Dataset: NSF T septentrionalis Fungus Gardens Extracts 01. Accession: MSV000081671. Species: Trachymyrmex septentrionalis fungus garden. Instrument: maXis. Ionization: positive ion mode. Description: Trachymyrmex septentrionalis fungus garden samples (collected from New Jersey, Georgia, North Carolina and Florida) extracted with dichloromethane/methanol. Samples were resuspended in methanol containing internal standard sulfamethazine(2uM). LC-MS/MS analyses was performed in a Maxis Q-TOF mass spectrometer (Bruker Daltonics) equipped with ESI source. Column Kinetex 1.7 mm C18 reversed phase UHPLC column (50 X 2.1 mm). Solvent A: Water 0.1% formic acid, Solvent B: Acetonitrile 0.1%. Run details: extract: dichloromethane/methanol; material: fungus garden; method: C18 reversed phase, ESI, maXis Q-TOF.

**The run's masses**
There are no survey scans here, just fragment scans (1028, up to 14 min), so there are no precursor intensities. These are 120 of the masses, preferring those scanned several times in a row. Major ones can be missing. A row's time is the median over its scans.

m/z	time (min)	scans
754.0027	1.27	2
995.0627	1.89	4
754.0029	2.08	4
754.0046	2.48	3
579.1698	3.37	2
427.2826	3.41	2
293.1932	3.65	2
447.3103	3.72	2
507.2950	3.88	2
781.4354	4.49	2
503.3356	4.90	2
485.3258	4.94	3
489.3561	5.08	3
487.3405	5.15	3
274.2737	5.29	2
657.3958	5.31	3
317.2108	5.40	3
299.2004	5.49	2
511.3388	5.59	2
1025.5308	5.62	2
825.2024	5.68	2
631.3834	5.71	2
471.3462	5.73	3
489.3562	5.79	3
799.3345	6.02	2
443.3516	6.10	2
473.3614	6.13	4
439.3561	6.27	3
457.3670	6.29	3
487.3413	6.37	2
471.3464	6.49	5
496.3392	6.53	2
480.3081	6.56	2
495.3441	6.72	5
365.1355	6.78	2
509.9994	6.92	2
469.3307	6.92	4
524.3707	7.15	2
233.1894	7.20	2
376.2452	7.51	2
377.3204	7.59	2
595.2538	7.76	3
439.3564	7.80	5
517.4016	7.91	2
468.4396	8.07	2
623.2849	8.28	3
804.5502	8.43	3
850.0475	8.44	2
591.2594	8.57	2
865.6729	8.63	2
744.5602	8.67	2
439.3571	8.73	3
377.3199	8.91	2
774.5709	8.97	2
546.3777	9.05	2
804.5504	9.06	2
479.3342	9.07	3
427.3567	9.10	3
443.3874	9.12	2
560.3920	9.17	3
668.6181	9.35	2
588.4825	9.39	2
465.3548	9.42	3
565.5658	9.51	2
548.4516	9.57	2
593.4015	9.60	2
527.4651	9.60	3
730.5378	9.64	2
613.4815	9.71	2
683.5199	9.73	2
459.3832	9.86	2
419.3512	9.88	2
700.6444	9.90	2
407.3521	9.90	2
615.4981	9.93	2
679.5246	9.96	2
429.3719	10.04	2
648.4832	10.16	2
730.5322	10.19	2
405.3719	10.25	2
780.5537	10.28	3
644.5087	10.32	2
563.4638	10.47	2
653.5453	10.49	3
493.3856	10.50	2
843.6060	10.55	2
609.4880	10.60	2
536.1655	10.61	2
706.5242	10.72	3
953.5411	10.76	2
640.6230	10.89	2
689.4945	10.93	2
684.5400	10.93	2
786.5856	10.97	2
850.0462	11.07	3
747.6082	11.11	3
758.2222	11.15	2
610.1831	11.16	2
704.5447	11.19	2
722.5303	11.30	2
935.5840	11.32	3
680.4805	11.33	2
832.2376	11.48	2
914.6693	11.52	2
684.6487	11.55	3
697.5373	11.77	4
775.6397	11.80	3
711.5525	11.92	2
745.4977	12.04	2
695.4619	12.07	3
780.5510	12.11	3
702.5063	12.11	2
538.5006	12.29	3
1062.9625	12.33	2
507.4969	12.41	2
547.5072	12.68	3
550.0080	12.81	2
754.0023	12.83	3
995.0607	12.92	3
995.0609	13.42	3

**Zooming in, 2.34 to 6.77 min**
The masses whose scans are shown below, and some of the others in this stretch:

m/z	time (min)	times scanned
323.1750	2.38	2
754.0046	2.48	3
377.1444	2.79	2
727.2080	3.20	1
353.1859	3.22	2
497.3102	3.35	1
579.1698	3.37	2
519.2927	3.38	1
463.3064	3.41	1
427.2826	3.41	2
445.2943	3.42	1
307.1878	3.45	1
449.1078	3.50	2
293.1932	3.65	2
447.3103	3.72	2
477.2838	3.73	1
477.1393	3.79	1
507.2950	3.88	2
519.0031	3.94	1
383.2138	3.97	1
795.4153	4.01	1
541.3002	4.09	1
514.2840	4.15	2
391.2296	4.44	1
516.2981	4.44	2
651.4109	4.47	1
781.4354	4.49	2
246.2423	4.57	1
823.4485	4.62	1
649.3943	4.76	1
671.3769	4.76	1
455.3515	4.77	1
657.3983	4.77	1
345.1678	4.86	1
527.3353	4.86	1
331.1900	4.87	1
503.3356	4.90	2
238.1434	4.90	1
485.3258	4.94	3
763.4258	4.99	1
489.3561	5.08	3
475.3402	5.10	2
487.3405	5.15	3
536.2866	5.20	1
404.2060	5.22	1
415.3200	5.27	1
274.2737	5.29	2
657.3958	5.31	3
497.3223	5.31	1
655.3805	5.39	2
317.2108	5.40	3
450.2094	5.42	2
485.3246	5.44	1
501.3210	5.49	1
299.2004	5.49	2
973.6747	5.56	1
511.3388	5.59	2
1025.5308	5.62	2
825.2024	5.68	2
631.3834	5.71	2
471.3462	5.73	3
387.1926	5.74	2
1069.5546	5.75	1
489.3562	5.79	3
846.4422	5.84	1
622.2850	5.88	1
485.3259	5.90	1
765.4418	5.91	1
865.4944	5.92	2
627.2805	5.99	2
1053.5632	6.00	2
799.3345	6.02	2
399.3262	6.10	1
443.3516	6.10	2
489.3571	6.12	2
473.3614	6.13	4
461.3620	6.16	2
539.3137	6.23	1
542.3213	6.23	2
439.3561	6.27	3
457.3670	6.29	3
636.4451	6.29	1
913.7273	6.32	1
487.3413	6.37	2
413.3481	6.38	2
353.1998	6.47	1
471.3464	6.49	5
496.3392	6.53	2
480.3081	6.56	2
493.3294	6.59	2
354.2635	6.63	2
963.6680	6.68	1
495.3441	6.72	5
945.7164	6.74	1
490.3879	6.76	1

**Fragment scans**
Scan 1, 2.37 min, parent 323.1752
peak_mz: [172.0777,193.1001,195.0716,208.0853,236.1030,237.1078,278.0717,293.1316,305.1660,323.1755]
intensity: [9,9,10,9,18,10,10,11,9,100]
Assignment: C20H23N2O2+; most likely C20H22N2O2 as [M+H]+. No structure assigned.

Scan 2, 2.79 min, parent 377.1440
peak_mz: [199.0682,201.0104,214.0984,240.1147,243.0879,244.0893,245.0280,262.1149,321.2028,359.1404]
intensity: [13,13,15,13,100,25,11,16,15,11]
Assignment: [M+H]+ of C17H20N4O6; best candidate, uncertain: Riboflavin, Cc1cc2nc3c(=O)[nH]c(=O)nc-3n(CC(O)C(O)C(O)CO)c2cc1C. Likely class: Pteridines and derivatives.
Structure candidates for C17H20N4O6 [M+H]+, most likely first: Riboflavin, Cc1cc2nc3c(=O)[nH]c(=O)nc-3n(CC(O)C(O)C(O)CO)c2cc1C 62% | Cc1ccc2c(nc3c(=O)[nH]c(=O)nc-3n2CC(O)C(O)C(O)CO)c1C 4% | something else 34%
Peak assignments: 214.0984 = C14H14O2+• | 243.0879 = C12H11N4O2+

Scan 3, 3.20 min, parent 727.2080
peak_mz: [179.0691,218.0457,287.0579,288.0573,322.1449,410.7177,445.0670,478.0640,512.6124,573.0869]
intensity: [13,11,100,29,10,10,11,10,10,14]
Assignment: Tentative composition C32H39O19+. This scan alone may not settle the call. Much of the strong signal is not assigned to this ion.

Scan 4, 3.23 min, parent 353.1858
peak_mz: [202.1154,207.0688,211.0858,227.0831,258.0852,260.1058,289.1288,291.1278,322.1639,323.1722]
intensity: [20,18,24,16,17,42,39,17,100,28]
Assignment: C21H25N2O3+; most likely C21H24N2O3 as [M+H]+. No structure assigned.

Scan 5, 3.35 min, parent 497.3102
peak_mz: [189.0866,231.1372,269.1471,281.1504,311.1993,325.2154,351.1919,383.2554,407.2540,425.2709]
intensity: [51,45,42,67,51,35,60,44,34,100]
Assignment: Tentative composition C27H45O8+. This scan alone may not settle the call. Much of the strong signal is not assigned to this ion.

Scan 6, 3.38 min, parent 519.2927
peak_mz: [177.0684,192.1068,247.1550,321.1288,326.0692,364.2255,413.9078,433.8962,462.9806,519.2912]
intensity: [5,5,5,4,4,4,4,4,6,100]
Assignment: Tentative composition C27H44NaO8+. This ion alone may not settle the call.

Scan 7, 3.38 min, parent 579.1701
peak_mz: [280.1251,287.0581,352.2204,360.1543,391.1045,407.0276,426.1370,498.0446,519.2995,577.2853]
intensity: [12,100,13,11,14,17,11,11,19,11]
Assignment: Composition C27H31O14+; not identified further. This scan alone may not settle the call.

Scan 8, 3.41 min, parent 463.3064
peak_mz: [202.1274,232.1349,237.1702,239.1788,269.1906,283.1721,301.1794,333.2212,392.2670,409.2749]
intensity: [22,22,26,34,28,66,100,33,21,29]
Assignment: Tentative composition C27H43O6+. This scan alone may not settle the call. Much of the strong signal is not assigned to this ion.

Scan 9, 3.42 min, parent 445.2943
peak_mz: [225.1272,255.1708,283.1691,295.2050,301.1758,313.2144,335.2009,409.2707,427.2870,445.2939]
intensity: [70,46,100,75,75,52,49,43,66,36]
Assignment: Composition C27H41O5+; not identified further.

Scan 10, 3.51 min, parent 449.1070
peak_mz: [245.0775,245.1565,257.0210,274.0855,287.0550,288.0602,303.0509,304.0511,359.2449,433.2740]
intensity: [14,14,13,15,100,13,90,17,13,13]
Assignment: Composition C21H21O11+; not identified further. Likely class: Flavonoids.
Peak assignments: 287.0550 = C15H11O6+ | 303.0509 = C15H11O7+

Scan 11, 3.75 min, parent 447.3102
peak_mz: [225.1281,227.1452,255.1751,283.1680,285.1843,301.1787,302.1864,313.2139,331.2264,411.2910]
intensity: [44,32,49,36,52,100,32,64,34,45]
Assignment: Composition C27H43O5+; not identified further.

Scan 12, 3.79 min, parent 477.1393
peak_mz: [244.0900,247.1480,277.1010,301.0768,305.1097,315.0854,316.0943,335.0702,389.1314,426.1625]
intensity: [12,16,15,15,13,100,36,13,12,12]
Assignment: [M+H]+ of C23H24O11; a weak lead is cirsimarin, COc1cc2oc(-c3ccc(OC4OC(CO)C(O)C(O)C4O)cc3)cc(=O)c2c(O)c1OC or something close to it. Likely class: Flavonoids.
Peak assignments: 247.1480 = C19H19+ | 277.1010 = C22H13+ | 301.0768 = C9H17O11+ | 315.0854 = C17H15O6+ | 316.0943 = C17H16O6+•

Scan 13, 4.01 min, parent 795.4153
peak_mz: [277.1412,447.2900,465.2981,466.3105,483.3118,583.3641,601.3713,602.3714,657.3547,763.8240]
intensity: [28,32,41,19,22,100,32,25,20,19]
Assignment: Tentative composition C41H63O15+.

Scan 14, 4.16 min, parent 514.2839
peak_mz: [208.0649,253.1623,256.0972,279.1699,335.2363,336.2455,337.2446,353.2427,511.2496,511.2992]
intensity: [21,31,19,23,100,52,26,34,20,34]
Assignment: Tentative composition C26H44NO7S+.
Structure candidates for C26H43NO7S [M+H]+, most likely first: 7-oxo-taurodeoxycholate, CC(CCC(=O)NCCS(=O)(=O)O)C1CCC2C3C(=O)CC4CC(O)CCC4(C)C3CC(O)C12C 29% | something else 71%
Peak assignments: 253.1623 = C15H25OS+ | 256.0972 = C15H14NO3+ | 335.2363 = C24H31O+ | 336.2455 = C24H32O+•

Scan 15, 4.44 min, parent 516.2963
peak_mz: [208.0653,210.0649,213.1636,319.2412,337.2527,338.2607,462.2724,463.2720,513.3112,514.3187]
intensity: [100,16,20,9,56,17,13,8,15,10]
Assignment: Composition C26H46NO7S+; not identified further. This scan alone may not settle the call.

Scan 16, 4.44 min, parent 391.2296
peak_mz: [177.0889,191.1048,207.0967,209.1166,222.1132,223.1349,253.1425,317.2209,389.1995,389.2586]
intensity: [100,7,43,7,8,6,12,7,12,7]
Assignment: [M+H]+ of C15H30N6O6; best candidate, uncertain: Hexa(methoxymethyl)melamine, COCN(COC)c1nc(N(COC)COC)nc(N(COC)COC)n1. Likely class: Organonitrogen compounds.
Structure candidates for C15H30N6O6 [M+H]+, most likely first: Hexa(methoxymethyl)melamine, COCN(COC)c1nc(N(COC)COC)nc(N(COC)COC)n1 63% | CCON(COC)c1nc(N(COC)COC)nc(N(COC)COC)n1 3% | something else 34%
Peak assignments: 177.0889 = C7H9N6+ | 207.0967 = C7H15N2O5+ | 222.1132 = C12H16NO3+

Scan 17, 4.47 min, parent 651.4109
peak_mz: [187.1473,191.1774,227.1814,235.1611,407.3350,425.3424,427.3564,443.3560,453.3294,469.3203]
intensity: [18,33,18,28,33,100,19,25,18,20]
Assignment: Composition C36H59O10+; not identified further. This scan alone may not settle the call.

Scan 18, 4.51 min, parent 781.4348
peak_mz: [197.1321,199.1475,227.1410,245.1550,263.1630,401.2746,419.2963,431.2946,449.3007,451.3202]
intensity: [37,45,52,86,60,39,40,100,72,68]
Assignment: Composition C41H65O14+; not identified further. This scan alone may not settle the call.

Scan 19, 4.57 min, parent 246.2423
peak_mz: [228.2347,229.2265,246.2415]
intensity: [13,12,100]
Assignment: Composition C14H32NO2+; not identified further. This scan alone may not settle the call.

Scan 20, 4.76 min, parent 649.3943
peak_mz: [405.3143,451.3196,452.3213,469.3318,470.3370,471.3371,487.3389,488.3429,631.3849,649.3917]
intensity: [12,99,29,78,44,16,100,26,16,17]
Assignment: C36H57O10+; most likely C36H56O10 as [M+H]+. No structure assigned.
Peak assignments: 405.3143 = C29H41O+ | 451.3196 = C30H43O3+ | 469.3318 = C30H45O4+ | 470.3370 = C30H46O4+• | 631.3849 = C36H55O9+ (loss of H2O) | 649.3917 = C36H57O10+ precursor

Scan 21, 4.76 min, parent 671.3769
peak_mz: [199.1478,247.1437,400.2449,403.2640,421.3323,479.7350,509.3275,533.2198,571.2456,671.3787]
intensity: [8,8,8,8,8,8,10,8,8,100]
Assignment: Appears at about the same time as scan 20, and together they fit one molecule, C36H56O10, as [M+H]+ there and [M+Na]+ here. So this ion is probably C36H56NaO10+.

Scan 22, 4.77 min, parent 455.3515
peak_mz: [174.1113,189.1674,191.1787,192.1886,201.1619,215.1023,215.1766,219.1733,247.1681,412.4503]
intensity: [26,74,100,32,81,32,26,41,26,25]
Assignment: Composition C30H47O3+; not identified further. Much of the strong signal is not assigned to this ion.

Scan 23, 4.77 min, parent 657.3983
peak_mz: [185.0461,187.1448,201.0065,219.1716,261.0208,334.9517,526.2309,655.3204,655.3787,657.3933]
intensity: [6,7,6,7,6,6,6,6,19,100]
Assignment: Tentative composition C36H58NaO9+. This ion alone may not settle the call.

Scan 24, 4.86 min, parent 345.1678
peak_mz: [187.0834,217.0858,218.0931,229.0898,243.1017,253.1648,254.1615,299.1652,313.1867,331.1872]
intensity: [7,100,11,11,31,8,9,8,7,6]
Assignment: Composition C20H25O5+; not identified further. This scan alone may not settle the call.
Peak assignments: 217.0858 = C13H13O3+ | 218.0931 = C13H14O3+• | 243.1017 = C15H15O3+ | 299.1652 = C19H23O3+ (loss of CH2O2)

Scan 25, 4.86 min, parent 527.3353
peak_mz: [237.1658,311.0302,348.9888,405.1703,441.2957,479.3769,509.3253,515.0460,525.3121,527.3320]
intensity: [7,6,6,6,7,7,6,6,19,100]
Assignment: Tentative composition C30H48NaO6+. This scan alone may not settle the call.

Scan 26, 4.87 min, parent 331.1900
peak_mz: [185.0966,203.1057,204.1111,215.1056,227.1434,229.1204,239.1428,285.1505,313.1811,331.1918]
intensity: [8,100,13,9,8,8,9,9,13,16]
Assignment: [M+H]+ of C20H26O4; probably 15-Hydroxy-7-oxodehydroabietic acid, CC(C)(O)c1ccc2c(c1)C(=O)CC1C(C)(C(=O)O)CCCC21C or a near isomer. Likely class: Prenol lipids.
Structure candidates for C20H26O4 [M+H]+, most likely first: 15-Hydroxy-7-oxodehydroabietic acid, CC(C)(O)c1ccc2c(c1)C(=O)CC1C(C)(C(=O)O)CCCC21C 28% | something else 72%
Peak assignments: 185.0966 = C13H13O+ | 203.1057 = C13H15O2+ | 215.1056 = C14H15O2+ | 227.1434 = C16H19O+ | 239.1428 = C17H19O+ (loss of C3H8O3) | 313.1811 = C20H25O3+ (loss of H2O) | 331.1918 = C20H27O4+ precursor

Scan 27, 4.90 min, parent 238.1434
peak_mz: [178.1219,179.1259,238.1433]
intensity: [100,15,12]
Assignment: Tentative composition C13H20NO3+.
Peak assignments: 178.1219 = C11H16NO+ (loss of C2H4O2) | 238.1433 = C13H20NO3+ precursor

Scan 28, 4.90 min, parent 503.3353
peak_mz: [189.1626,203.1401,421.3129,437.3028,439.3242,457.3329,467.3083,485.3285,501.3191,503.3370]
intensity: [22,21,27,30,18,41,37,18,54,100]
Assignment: Composition C30H47O6+; not identified further.

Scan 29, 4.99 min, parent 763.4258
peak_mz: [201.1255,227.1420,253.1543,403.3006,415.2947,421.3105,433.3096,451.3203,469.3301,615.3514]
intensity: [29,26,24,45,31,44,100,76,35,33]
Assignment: Composition C41H63O13+; not identified further.
Peak assignments: 227.1420 = C16H19O+ | 403.3006 = C29H39O+ | 421.3105 = C29H41O2+ | 433.3096 = C30H41O2+ | 451.3203 = C30H43O3+ | 469.3301 = C30H45O4+ | 615.3514 = C35H51O9+

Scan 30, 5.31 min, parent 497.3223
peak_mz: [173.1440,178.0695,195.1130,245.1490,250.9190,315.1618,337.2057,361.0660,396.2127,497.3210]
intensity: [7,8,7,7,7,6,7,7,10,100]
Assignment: Tentative composition C29H46NaO5+. This ion alone may not settle the call.

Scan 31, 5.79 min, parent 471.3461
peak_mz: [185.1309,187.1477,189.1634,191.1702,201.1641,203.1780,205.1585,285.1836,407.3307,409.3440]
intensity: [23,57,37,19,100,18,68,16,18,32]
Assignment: Composition C30H47O4+; not identified further.
Peak assignments: 187.1477 = C14H19+ | 189.1634 = C14H21+ | 201.1641 = C15H21+ | 205.1585 = C14H21O+ | 285.1836 = C19H25O2+ | 407.3307 = C29H43O+ (loss of CH2O2 + H2O)

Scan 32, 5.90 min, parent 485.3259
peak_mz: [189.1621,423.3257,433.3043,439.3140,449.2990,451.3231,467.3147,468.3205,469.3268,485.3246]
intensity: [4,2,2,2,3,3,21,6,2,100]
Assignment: Composition C30H45O5+; not identified further.
Peak assignments: 423.3257 = C29H43O2+ (loss of CH2O3) | 467.3147 = C30H43O4+ (loss of H2O) | 485.3246 = C30H45O5+ precursor

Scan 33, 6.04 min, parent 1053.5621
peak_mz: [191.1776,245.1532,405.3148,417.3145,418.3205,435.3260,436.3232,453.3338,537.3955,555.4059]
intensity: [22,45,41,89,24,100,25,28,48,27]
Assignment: Tentative composition C54H85O20+.
Peak assignments: 245.1532 = C16H21O2+ | 405.3148 = C29H41O+ | 417.3145 = C30H41O+ | 435.3260 = C30H43O2+ | 453.3338 = C30H45O3+

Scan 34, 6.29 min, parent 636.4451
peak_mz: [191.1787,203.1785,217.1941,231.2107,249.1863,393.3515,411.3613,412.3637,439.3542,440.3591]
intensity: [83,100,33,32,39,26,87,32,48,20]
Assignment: [M+NH4]+ of C36H58O8: CC1(C)CCC2(C(=O)OC3OC(CO)C(O)C(O)C3O)CCC3(C)C(=CCC4C5(C)CCC(O)C(C)(C)C5CCC43C)C2C1, or an isomer much like it.
Peak assignments: 191.1787 = C14H23+ | 203.1785 = C15H23+ | 217.1941 = C16H25+ | 231.2107 = C17H27+ | 393.3515 = C29H45+ | 411.3613 = C29H47O+

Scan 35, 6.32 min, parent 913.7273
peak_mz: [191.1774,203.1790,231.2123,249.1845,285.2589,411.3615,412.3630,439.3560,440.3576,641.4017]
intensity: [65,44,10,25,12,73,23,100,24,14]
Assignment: Tentative composition C60H97O6+. This ion alone may not settle the call.
Peak assignments: 203.1790 = C15H23+ | 249.1845 = C16H25O2+ | 411.3615 = C29H47O+ | 439.3560 = C30H47O2+

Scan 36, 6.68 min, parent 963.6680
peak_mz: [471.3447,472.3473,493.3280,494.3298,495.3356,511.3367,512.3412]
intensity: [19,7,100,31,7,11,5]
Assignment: Composition C60H92NaO8+; not identified further.
Peak assignments: 493.3280 = C30H46NaO4+

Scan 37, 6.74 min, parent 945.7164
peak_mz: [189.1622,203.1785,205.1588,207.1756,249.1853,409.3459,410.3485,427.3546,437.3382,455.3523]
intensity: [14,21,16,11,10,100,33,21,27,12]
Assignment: Composition C60H97O8+; not identified further. Likely class: Prenol lipids.
Peak assignments: 203.1785 = C15H23+ | 205.1588 = C14H21O+ | 249.1853 = C16H25O2+ | 409.3459 = C29H45O+ | 427.3546 = C29H47O2+ | 455.3523 = C30H47O3+

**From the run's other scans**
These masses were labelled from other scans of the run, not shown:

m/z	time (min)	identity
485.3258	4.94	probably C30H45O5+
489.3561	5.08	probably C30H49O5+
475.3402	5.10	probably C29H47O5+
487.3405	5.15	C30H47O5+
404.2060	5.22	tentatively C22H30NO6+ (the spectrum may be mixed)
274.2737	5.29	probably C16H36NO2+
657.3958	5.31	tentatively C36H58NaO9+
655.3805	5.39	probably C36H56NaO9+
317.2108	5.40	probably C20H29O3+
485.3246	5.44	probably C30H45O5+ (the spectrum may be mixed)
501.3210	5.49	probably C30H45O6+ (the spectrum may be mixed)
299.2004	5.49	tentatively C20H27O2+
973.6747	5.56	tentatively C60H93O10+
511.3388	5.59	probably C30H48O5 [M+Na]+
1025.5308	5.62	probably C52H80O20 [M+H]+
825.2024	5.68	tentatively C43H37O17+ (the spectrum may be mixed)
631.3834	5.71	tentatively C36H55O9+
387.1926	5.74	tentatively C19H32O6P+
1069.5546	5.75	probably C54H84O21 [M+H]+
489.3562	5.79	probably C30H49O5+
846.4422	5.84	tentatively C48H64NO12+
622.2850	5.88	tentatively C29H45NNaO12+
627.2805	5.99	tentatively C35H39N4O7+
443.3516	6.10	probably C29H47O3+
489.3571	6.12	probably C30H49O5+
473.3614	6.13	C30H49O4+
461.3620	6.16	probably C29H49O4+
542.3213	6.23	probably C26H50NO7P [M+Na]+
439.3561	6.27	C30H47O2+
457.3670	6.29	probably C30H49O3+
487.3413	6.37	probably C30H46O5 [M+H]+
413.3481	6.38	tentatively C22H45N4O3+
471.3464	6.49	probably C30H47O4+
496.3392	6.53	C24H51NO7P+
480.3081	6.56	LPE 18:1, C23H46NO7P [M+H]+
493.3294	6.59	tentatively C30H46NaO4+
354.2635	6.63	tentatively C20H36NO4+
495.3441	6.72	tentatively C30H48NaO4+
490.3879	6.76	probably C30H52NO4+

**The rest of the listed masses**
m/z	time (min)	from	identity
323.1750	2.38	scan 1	probably C20H22N2O2 [M+H]+
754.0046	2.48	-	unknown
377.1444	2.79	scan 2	tentatively Riboflavin, C17H20N4O6 [M+H]+
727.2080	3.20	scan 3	tentatively C32H39O19+ (the spectrum may be mixed)
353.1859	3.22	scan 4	probably C21H24N2O3 [M+H]+
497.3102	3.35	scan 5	tentatively C27H45O8+ (the spectrum may be mixed)
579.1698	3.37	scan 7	probably C27H31O14+
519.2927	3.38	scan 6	tentatively C27H44NaO8+
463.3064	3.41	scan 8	tentatively C27H43O6+ (the spectrum may be mixed)
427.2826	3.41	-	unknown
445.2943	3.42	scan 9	probably C27H41O5+
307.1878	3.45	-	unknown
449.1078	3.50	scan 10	C21H21O11+
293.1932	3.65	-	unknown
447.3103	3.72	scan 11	probably C27H43O5+
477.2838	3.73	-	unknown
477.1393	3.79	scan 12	tentatively cirsimarin or an isomer, C23H24O11 [M+H]+
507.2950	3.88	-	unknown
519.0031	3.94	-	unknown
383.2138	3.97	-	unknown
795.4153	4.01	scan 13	tentatively C41H63O15+
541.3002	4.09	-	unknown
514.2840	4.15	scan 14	tentatively C26H44NO7S+
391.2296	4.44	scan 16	tentatively Hexa(methoxymethyl)melamine, C15H30N6O6 [M+H]+, usually a lab contaminant
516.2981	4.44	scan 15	probably C26H46NO7S+
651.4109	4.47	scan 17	probably C36H59O10+
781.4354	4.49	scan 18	probably C41H65O14+
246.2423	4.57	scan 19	probably C14H32NO2+
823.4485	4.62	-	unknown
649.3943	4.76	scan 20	probably C36H56O10 [M+H]+
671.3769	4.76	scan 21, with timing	probably [M+Na]+ of the molecule that gives 649.3943 (C36H56O10)
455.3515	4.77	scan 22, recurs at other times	probably C30H47O3+ (the spectrum may be mixed) (perhaps background, or a peak's tail)
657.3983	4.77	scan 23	tentatively C36H58NaO9+
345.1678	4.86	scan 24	probably C20H25O5+
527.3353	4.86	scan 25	tentatively C30H48NaO6+
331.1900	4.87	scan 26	likely 15-Hydroxy-7-oxodehydroabietic acid or an isomer, C20H26O4 [M+H]+
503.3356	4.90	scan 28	probably C30H47O6+
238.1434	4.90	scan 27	tentatively C13H20NO3+
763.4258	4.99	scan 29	C41H63O13+
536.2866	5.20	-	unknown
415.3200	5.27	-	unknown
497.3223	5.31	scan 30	tentatively C29H46NaO5+
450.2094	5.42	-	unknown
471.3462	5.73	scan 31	C30H47O4+
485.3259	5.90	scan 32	C30H45O5+
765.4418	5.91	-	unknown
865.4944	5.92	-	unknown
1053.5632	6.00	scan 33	tentatively C54H85O20+
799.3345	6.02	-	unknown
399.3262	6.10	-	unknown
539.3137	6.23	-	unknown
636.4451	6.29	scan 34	CC1(C)CCC2(C(=O)OC3OC(CO)C(O)C(O)C3O)CCC3(C)C(=CCC4C5(C)CCC(O)C(C)(C)C5CCC43C)C2C1 or an isomer, C36H58O8 [M+NH4]+
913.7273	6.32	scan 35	tentatively C60H97O6+
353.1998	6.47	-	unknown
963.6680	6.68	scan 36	C60H92NaO8+
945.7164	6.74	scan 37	C60H97O8+

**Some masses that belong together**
- At 4.76 min, 2 masses probably come from one molecule, C36H56O10: 649.3943 [M+H]+ and 671.3769 [M+Na]+.